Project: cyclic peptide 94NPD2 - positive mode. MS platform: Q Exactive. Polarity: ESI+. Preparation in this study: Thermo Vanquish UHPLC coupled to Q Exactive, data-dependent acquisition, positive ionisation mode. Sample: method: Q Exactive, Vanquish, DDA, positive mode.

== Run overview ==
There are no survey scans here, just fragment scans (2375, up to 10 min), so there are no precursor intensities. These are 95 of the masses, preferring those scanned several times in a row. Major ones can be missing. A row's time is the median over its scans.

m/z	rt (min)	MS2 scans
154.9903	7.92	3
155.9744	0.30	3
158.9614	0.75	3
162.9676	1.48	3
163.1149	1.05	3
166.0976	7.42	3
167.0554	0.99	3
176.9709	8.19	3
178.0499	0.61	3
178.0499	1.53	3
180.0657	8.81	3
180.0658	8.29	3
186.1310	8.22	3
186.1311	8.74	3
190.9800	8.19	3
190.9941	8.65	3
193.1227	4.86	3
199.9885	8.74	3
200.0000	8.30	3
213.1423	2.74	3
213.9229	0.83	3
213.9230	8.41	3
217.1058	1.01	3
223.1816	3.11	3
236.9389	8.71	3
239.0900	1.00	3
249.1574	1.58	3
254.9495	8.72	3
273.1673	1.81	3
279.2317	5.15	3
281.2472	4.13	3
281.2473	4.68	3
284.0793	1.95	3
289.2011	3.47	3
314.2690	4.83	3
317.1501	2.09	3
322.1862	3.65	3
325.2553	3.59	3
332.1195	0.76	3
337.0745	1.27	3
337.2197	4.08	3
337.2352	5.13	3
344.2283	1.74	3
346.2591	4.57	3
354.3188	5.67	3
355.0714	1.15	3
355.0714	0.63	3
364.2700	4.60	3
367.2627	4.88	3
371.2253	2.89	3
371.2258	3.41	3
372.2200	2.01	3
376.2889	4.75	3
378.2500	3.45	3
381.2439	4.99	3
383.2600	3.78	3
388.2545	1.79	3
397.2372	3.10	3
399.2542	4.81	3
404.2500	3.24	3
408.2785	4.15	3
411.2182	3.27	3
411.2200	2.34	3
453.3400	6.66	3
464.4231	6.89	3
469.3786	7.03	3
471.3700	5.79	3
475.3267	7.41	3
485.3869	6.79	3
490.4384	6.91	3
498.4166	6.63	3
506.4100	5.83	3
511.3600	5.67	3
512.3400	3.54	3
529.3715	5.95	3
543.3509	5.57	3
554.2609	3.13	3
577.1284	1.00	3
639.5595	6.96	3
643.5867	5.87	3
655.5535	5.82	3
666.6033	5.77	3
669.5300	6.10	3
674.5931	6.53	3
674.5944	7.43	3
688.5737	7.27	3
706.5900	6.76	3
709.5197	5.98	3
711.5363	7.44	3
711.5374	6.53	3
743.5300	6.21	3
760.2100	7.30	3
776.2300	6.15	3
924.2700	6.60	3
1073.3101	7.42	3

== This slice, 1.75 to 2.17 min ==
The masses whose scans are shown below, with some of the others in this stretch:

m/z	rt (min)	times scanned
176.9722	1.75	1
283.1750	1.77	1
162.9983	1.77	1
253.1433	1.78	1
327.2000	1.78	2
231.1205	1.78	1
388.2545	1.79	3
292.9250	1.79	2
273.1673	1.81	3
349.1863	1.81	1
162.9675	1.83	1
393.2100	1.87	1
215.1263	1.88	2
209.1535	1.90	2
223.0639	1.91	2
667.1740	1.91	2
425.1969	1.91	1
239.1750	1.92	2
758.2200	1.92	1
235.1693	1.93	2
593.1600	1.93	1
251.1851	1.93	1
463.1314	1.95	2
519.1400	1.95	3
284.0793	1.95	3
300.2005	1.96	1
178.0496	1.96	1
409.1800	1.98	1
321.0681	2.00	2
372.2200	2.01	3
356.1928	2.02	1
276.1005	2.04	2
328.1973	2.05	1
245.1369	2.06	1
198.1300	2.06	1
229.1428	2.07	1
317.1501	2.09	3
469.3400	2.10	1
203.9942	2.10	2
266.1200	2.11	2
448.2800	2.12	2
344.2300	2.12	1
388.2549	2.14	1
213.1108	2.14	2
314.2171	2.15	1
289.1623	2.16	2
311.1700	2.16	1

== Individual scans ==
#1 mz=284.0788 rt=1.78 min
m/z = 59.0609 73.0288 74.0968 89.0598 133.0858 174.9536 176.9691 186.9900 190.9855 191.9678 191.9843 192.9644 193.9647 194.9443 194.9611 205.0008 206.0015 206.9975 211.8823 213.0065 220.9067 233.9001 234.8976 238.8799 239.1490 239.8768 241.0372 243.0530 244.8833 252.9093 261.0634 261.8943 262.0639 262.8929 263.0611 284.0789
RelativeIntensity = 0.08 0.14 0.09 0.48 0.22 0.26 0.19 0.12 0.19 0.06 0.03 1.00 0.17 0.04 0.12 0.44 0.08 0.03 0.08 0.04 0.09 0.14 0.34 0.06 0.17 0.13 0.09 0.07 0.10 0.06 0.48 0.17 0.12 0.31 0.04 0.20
Fragments with one fitting formula: 89.0598 C4H9O2+, 74.0968 C4H12N+, 73.0288 C3H5O2+, 59.0609 C2H7N2+.

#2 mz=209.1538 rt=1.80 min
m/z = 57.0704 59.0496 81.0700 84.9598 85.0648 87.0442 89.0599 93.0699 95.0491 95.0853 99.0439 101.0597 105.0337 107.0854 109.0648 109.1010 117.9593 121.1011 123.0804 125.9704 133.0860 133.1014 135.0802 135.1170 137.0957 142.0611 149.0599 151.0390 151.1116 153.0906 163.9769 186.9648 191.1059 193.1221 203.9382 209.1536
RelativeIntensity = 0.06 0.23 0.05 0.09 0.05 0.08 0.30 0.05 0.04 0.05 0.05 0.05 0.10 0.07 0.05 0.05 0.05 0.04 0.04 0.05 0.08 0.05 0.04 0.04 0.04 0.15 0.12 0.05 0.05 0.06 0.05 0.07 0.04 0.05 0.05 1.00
Ion formula C13H21O2+; adduct and structure open.
Peak formulas, by exact mass:
57.0704 C4H9+
59.0496 C3H7O+
81.0700 C6H9+
85.0648 C5H9O+
87.0442 C4H7O2+
93.0699 C7H9+
95.0491 C6H7O+
95.0853 C7H11+
99.0439 C5H7O2+
101.0597 C5H9O2+
105.0337 C7H5O+
107.0854 C8H11+
109.0648 C7H9O+
109.1010 C8H13+
121.1011 C9H13+ (C4H8O2 lost)
123.0804 C8H11O+ (C5H10O lost)
133.1014 C10H13+ (C3H8O2 lost)
135.0802 C9H11O+ (C4H10O lost)
135.1170 C10H15+ (C3H6O2 lost)
137.0957 C9H13O+ (C4H8O lost)
151.1116 C10H15O+ (C3H6O lost)
153.0906 C9H13O2+ (C4H8 lost)
193.1221 C12H17O2+ (CH4 lost)
209.1536 precursor

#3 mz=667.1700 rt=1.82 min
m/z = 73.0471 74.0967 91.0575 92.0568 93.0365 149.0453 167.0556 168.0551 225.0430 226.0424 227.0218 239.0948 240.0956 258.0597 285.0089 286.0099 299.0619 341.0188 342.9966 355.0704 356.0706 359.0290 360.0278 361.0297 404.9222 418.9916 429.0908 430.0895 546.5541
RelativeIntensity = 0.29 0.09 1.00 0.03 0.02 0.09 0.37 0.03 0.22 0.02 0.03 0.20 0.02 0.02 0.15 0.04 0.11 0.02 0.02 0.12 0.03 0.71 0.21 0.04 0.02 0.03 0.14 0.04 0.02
Reads as siloxane background ion.

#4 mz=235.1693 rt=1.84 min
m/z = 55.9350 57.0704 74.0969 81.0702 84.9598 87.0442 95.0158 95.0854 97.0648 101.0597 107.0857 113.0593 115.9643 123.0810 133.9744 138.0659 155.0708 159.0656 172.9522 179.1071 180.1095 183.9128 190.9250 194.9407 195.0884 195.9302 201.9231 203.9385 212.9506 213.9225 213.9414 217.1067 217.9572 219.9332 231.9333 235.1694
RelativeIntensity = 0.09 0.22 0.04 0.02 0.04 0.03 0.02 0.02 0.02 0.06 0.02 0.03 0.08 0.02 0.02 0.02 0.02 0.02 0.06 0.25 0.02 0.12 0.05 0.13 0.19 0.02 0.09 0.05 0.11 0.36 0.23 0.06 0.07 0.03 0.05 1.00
C15H23O2+; most likely C15H22O2 as [M+H]+. No structure assigned.

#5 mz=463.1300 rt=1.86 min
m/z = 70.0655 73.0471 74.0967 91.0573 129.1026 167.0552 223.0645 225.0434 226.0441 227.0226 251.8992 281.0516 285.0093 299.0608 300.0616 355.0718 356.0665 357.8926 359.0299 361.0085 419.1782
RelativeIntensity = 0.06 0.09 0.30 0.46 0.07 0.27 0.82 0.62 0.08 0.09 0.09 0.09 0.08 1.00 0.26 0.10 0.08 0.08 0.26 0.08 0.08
Reads as siloxane background ion.

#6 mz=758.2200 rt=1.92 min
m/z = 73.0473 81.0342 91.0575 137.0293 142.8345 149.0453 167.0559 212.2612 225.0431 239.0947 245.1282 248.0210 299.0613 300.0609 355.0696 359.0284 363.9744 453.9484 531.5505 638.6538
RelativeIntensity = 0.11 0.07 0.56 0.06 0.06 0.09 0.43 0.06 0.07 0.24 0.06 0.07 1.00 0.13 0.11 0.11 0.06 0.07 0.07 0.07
Reads as siloxane background ion.

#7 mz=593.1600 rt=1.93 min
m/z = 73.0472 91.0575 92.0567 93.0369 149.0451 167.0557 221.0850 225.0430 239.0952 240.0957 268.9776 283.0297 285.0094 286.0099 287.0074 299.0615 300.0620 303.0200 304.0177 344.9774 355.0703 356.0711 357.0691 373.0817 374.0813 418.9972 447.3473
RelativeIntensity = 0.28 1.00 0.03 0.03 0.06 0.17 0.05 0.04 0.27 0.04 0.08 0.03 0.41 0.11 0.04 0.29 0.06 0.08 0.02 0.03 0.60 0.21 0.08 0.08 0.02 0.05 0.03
Reads as siloxane background ion.

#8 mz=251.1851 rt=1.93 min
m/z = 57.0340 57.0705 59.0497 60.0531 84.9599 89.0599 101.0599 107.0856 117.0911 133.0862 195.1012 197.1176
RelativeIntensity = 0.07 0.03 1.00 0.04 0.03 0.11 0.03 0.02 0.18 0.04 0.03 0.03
[M+H]+ of C12H26O5; best candidate, uncertain: Tetrapropylene glycol, CC(O)COC(C)COC(C)COC(C)CO. Likely class: Organooxygen compounds.
Peak formulas, by exact mass:
57.0340 C3H5O+
59.0497 C3H7O+
89.0599 C4H9O2+
117.0911 C6H13O2+
Possible structures for C12H26O5 [M+H]+ (probability):
Tetrapropylene glycol, CC(O)COC(C)COC(C)COC(C)CO (51%)
CC(O)COCC(C)OC(C)COCC(C)O (7%)
1-[2-[2-(2-hydroxypropoxy)propoxy]propoxy]propan-2-ol, CC(O)COCC(C)OCC(C)OCC(C)O (6%)
3-[3-[3-(3-hydroxypropoxy)propoxy]propoxy]propan-1-ol, OCCCOCCCOCCCOCCCO (4%)
not listed (32%)

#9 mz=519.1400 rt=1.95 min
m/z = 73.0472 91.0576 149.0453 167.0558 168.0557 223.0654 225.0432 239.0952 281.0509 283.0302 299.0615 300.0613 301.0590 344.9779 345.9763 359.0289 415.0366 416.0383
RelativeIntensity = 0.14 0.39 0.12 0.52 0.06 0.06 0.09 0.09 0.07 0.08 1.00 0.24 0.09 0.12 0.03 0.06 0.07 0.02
Reads as siloxane background ion.

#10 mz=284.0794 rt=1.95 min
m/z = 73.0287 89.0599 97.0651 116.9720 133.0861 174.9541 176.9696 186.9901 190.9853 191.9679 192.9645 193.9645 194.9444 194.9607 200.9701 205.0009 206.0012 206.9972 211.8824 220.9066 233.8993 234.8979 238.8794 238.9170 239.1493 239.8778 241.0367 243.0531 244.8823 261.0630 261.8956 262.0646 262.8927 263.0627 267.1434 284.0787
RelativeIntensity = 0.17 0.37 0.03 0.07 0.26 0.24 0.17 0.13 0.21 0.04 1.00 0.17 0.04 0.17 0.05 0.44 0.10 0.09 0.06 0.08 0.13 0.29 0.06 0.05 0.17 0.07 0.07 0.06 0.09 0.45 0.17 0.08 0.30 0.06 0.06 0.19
Fragments with one fitting formula: 89.0599 C4H9O2+, 73.0287 C3H5O2+.

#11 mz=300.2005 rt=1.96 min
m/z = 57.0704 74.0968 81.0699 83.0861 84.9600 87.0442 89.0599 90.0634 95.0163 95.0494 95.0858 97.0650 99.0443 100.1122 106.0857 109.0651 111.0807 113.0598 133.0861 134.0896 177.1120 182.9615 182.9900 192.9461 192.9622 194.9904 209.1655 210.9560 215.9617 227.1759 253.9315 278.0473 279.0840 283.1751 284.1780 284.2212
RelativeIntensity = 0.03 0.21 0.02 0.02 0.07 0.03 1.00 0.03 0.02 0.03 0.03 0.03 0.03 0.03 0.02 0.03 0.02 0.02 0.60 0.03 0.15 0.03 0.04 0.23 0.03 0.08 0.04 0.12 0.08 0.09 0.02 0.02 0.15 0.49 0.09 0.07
Ion formula probably C12H30NO7+. This scan alone may not settle the call.
Peak formulas, by exact mass:
89.0599 C4H9O2+
133.0861 C6H13O3+
283.1751 C12H27O7+ (NH3 lost)

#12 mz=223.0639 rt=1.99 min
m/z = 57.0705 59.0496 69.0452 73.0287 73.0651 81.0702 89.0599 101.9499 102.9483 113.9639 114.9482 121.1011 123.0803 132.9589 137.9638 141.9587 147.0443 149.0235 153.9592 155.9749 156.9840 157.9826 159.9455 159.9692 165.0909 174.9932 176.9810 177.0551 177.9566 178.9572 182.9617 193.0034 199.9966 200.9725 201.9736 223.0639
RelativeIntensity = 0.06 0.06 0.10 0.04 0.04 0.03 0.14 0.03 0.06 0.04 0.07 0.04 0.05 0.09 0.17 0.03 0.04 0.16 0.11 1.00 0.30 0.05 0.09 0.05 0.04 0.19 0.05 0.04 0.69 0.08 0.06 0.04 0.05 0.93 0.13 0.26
Fragments with one fitting formula: 89.0599 C4H9O2+, 69.0452 C3H5N2+, 59.0496 C3H7O+, 57.0705 C4H9+.

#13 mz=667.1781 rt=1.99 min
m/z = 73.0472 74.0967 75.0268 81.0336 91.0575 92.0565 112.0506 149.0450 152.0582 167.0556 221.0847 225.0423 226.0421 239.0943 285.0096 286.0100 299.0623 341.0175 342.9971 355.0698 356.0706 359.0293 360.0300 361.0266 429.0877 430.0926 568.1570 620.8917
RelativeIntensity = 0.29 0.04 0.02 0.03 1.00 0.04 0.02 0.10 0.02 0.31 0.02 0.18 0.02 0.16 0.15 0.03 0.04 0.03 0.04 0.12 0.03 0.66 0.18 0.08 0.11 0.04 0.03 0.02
Reads as siloxane background ion.

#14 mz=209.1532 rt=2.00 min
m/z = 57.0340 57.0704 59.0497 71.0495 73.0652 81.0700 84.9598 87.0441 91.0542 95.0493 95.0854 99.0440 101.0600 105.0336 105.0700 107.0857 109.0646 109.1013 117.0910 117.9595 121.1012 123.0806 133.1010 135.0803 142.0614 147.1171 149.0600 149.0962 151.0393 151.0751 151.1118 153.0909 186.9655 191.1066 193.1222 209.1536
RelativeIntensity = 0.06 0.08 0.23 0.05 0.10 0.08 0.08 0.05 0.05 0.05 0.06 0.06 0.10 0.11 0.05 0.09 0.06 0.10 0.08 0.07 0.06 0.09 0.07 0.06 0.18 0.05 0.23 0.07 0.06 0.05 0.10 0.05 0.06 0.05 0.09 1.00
Ion formula probably C13H21O2+.
Peak formulas, by exact mass:
57.0340 C3H5O+
57.0704 C4H9+
59.0497 C3H7O+
71.0495 C4H7O+
73.0652 C4H9O+
81.0700 C6H9+
87.0441 C4H7O2+
91.0542 C7H7+
95.0493 C6H7O+
95.0854 C7H11+
99.0440 C5H7O2+
101.0600 C5H9O2+
105.0336 C7H5O+
105.0700 C8H9+
107.0857 C8H11+
109.0646 C7H9O+
109.1013 C8H13+
117.0910 C6H13O2+ (C7H8 lost)
121.1012 C9H13+ (C4H8O2 lost)
123.0806 C8H11O+ (C5H10O lost)
133.1010 C10H13+ (C3H8O2 lost)
135.0803 C9H11O+ (C4H10O lost)
147.1171 C11H15+ (C2H6O2 lost)
149.0962 C10H13O+ (C3H8O lost)
151.0751 C9H11O2+ (C4H10 lost)
151.1118 C10H15O+ (C3H6O lost)
153.0909 C9H13O2+ (C4H8 lost)
193.1222 C12H17O2+ (CH4 lost)
209.1536 precursor

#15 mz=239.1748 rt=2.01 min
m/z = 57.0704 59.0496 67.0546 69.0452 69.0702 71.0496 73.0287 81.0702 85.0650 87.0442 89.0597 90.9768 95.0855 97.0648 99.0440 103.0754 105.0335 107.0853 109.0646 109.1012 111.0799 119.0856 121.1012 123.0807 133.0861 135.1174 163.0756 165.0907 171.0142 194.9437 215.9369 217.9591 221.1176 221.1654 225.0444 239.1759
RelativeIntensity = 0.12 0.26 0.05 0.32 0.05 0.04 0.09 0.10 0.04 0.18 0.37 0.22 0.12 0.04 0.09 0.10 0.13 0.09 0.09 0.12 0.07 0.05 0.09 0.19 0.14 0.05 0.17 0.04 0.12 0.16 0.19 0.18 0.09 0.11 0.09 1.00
Ion formula probably C13H23N2O2+. The call may need more than this one scan.
Peak formulas, by exact mass:
57.0704 C4H9+
59.0496 C3H7O+
67.0546 C5H7+
69.0452 C3H5N2+
69.0702 C5H9+
73.0287 C3H5O2+
81.0702 C6H9+
85.0650 C5H9O+
87.0442 C4H7O2+
95.0855 C7H11+
97.0648 C6H9O+
99.0440 C5H7O2+
103.0754 C5H11O2+
105.0335 C7H5O+
107.0853 C8H11+
109.0646 C7H9O+
109.1012 C8H13+
111.0799 C7H11O+
119.0856 C9H11+
121.1012 C9H13+
123.0807 C8H11O+
135.1174 C10H15+
165.0907 C10H13O2+ (C3H10N2 lost)
221.1654 C13H21N2O+ (H2O lost)
239.1759 precursor

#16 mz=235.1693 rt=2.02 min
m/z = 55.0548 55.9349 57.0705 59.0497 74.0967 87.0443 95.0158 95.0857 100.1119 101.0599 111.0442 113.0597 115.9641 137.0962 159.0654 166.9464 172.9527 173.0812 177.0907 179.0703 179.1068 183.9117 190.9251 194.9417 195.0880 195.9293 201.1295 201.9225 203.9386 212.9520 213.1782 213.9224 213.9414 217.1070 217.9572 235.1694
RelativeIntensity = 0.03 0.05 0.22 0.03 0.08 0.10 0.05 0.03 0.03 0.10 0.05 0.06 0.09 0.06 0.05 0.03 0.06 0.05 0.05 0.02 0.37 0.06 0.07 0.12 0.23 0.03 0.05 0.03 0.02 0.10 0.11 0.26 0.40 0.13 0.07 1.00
C15H23O2+; most likely C15H22O2 as [M+H]+. No structure assigned.

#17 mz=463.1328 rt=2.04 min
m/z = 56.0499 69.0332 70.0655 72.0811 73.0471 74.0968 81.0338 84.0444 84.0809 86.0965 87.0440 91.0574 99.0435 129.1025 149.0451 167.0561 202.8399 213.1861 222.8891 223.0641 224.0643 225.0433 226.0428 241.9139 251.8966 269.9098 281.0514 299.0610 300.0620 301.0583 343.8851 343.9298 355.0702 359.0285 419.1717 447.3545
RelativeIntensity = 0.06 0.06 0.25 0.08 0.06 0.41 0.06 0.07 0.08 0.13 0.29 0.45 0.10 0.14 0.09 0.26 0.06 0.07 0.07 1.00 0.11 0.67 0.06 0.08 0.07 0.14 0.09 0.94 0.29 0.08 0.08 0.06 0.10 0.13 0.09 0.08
Reads as siloxane background ion.

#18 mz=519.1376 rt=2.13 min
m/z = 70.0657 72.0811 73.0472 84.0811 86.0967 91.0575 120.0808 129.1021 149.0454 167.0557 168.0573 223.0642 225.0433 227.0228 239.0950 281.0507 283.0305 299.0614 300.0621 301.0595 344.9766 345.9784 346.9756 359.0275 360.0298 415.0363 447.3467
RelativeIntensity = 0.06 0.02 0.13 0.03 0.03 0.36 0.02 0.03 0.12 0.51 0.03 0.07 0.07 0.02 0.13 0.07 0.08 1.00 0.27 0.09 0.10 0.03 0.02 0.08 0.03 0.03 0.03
Reads as siloxane background ion.

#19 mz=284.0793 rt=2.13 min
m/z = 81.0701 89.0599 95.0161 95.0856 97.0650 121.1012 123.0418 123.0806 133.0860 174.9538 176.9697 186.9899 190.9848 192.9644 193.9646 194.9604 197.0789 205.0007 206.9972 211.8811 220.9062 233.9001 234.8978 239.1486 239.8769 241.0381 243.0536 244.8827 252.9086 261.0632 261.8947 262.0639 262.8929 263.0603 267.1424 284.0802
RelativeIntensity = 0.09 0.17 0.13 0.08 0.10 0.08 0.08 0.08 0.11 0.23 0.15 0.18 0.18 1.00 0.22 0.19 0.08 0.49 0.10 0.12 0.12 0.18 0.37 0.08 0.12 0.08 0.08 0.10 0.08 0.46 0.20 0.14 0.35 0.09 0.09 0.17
Fragments with one fitting formula: 121.1012 C9H13+, 95.0856 C7H11+, 89.0599 C4H9O2+, 81.0701 C6H9+.

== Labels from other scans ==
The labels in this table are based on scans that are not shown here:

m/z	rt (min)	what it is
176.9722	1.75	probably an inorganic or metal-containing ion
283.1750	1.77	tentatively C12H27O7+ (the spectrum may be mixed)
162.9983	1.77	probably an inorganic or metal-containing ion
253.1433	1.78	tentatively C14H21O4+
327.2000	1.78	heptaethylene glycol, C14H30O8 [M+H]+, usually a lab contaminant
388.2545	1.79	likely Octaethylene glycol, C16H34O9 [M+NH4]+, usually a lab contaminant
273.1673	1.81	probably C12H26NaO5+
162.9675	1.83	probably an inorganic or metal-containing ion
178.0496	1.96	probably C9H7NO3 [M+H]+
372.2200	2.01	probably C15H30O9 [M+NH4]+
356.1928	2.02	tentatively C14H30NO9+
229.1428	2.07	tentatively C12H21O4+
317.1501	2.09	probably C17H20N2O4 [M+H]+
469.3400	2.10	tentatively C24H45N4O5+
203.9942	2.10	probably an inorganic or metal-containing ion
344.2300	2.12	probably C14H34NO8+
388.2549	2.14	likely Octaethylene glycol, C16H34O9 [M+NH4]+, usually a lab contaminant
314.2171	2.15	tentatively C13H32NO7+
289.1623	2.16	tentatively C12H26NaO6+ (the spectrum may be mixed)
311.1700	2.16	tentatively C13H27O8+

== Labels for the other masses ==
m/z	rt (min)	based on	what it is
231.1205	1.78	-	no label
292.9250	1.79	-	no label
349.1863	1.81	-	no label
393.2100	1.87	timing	probably [M+Na]+ of the molecule that gives 388.2545 (likely Octaethylene glycol), usually a lab contaminant
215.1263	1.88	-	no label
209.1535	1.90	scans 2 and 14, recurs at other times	C13H21O2+ (perhaps background, or a peak's tail)
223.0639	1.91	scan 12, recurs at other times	no label (perhaps background, or a peak's tail)
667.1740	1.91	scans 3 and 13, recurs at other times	probably a siloxane background ion (perhaps background, or a peak's tail)
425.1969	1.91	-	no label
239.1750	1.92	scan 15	tentatively C13H23N2O2+
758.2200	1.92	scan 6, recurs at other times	probably a siloxane background ion (perhaps background, or a peak's tail)
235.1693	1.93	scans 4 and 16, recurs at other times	probably C15H22O2 [M+H]+ (perhaps background, or a peak's tail)
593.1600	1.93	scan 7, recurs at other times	probably a siloxane background ion (perhaps background, or a peak's tail)
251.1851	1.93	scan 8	tentatively Tetrapropylene glycol, C12H26O5 [M+H]+, usually a lab contaminant
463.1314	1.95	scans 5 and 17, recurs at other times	probably a siloxane background ion (perhaps background, or a peak's tail)
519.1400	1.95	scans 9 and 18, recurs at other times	probably a siloxane background ion (perhaps background, or a peak's tail)
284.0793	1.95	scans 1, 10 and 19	no label
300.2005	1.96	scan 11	tentatively C12H30NO7+
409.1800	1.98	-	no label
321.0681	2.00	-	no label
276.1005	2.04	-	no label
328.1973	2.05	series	probably a PEG-type polymer or detergent, in a series with steps of C2H4O
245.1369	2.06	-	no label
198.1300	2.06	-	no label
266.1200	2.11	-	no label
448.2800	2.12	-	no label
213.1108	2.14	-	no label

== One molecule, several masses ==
- At 1.79 min, 2 masses probably come from one molecule, likely Octaethylene glycol (C16H34O9), usually a lab contaminant: 388.2545 [M+NH4]+ and 393.2100 [M+Na]+.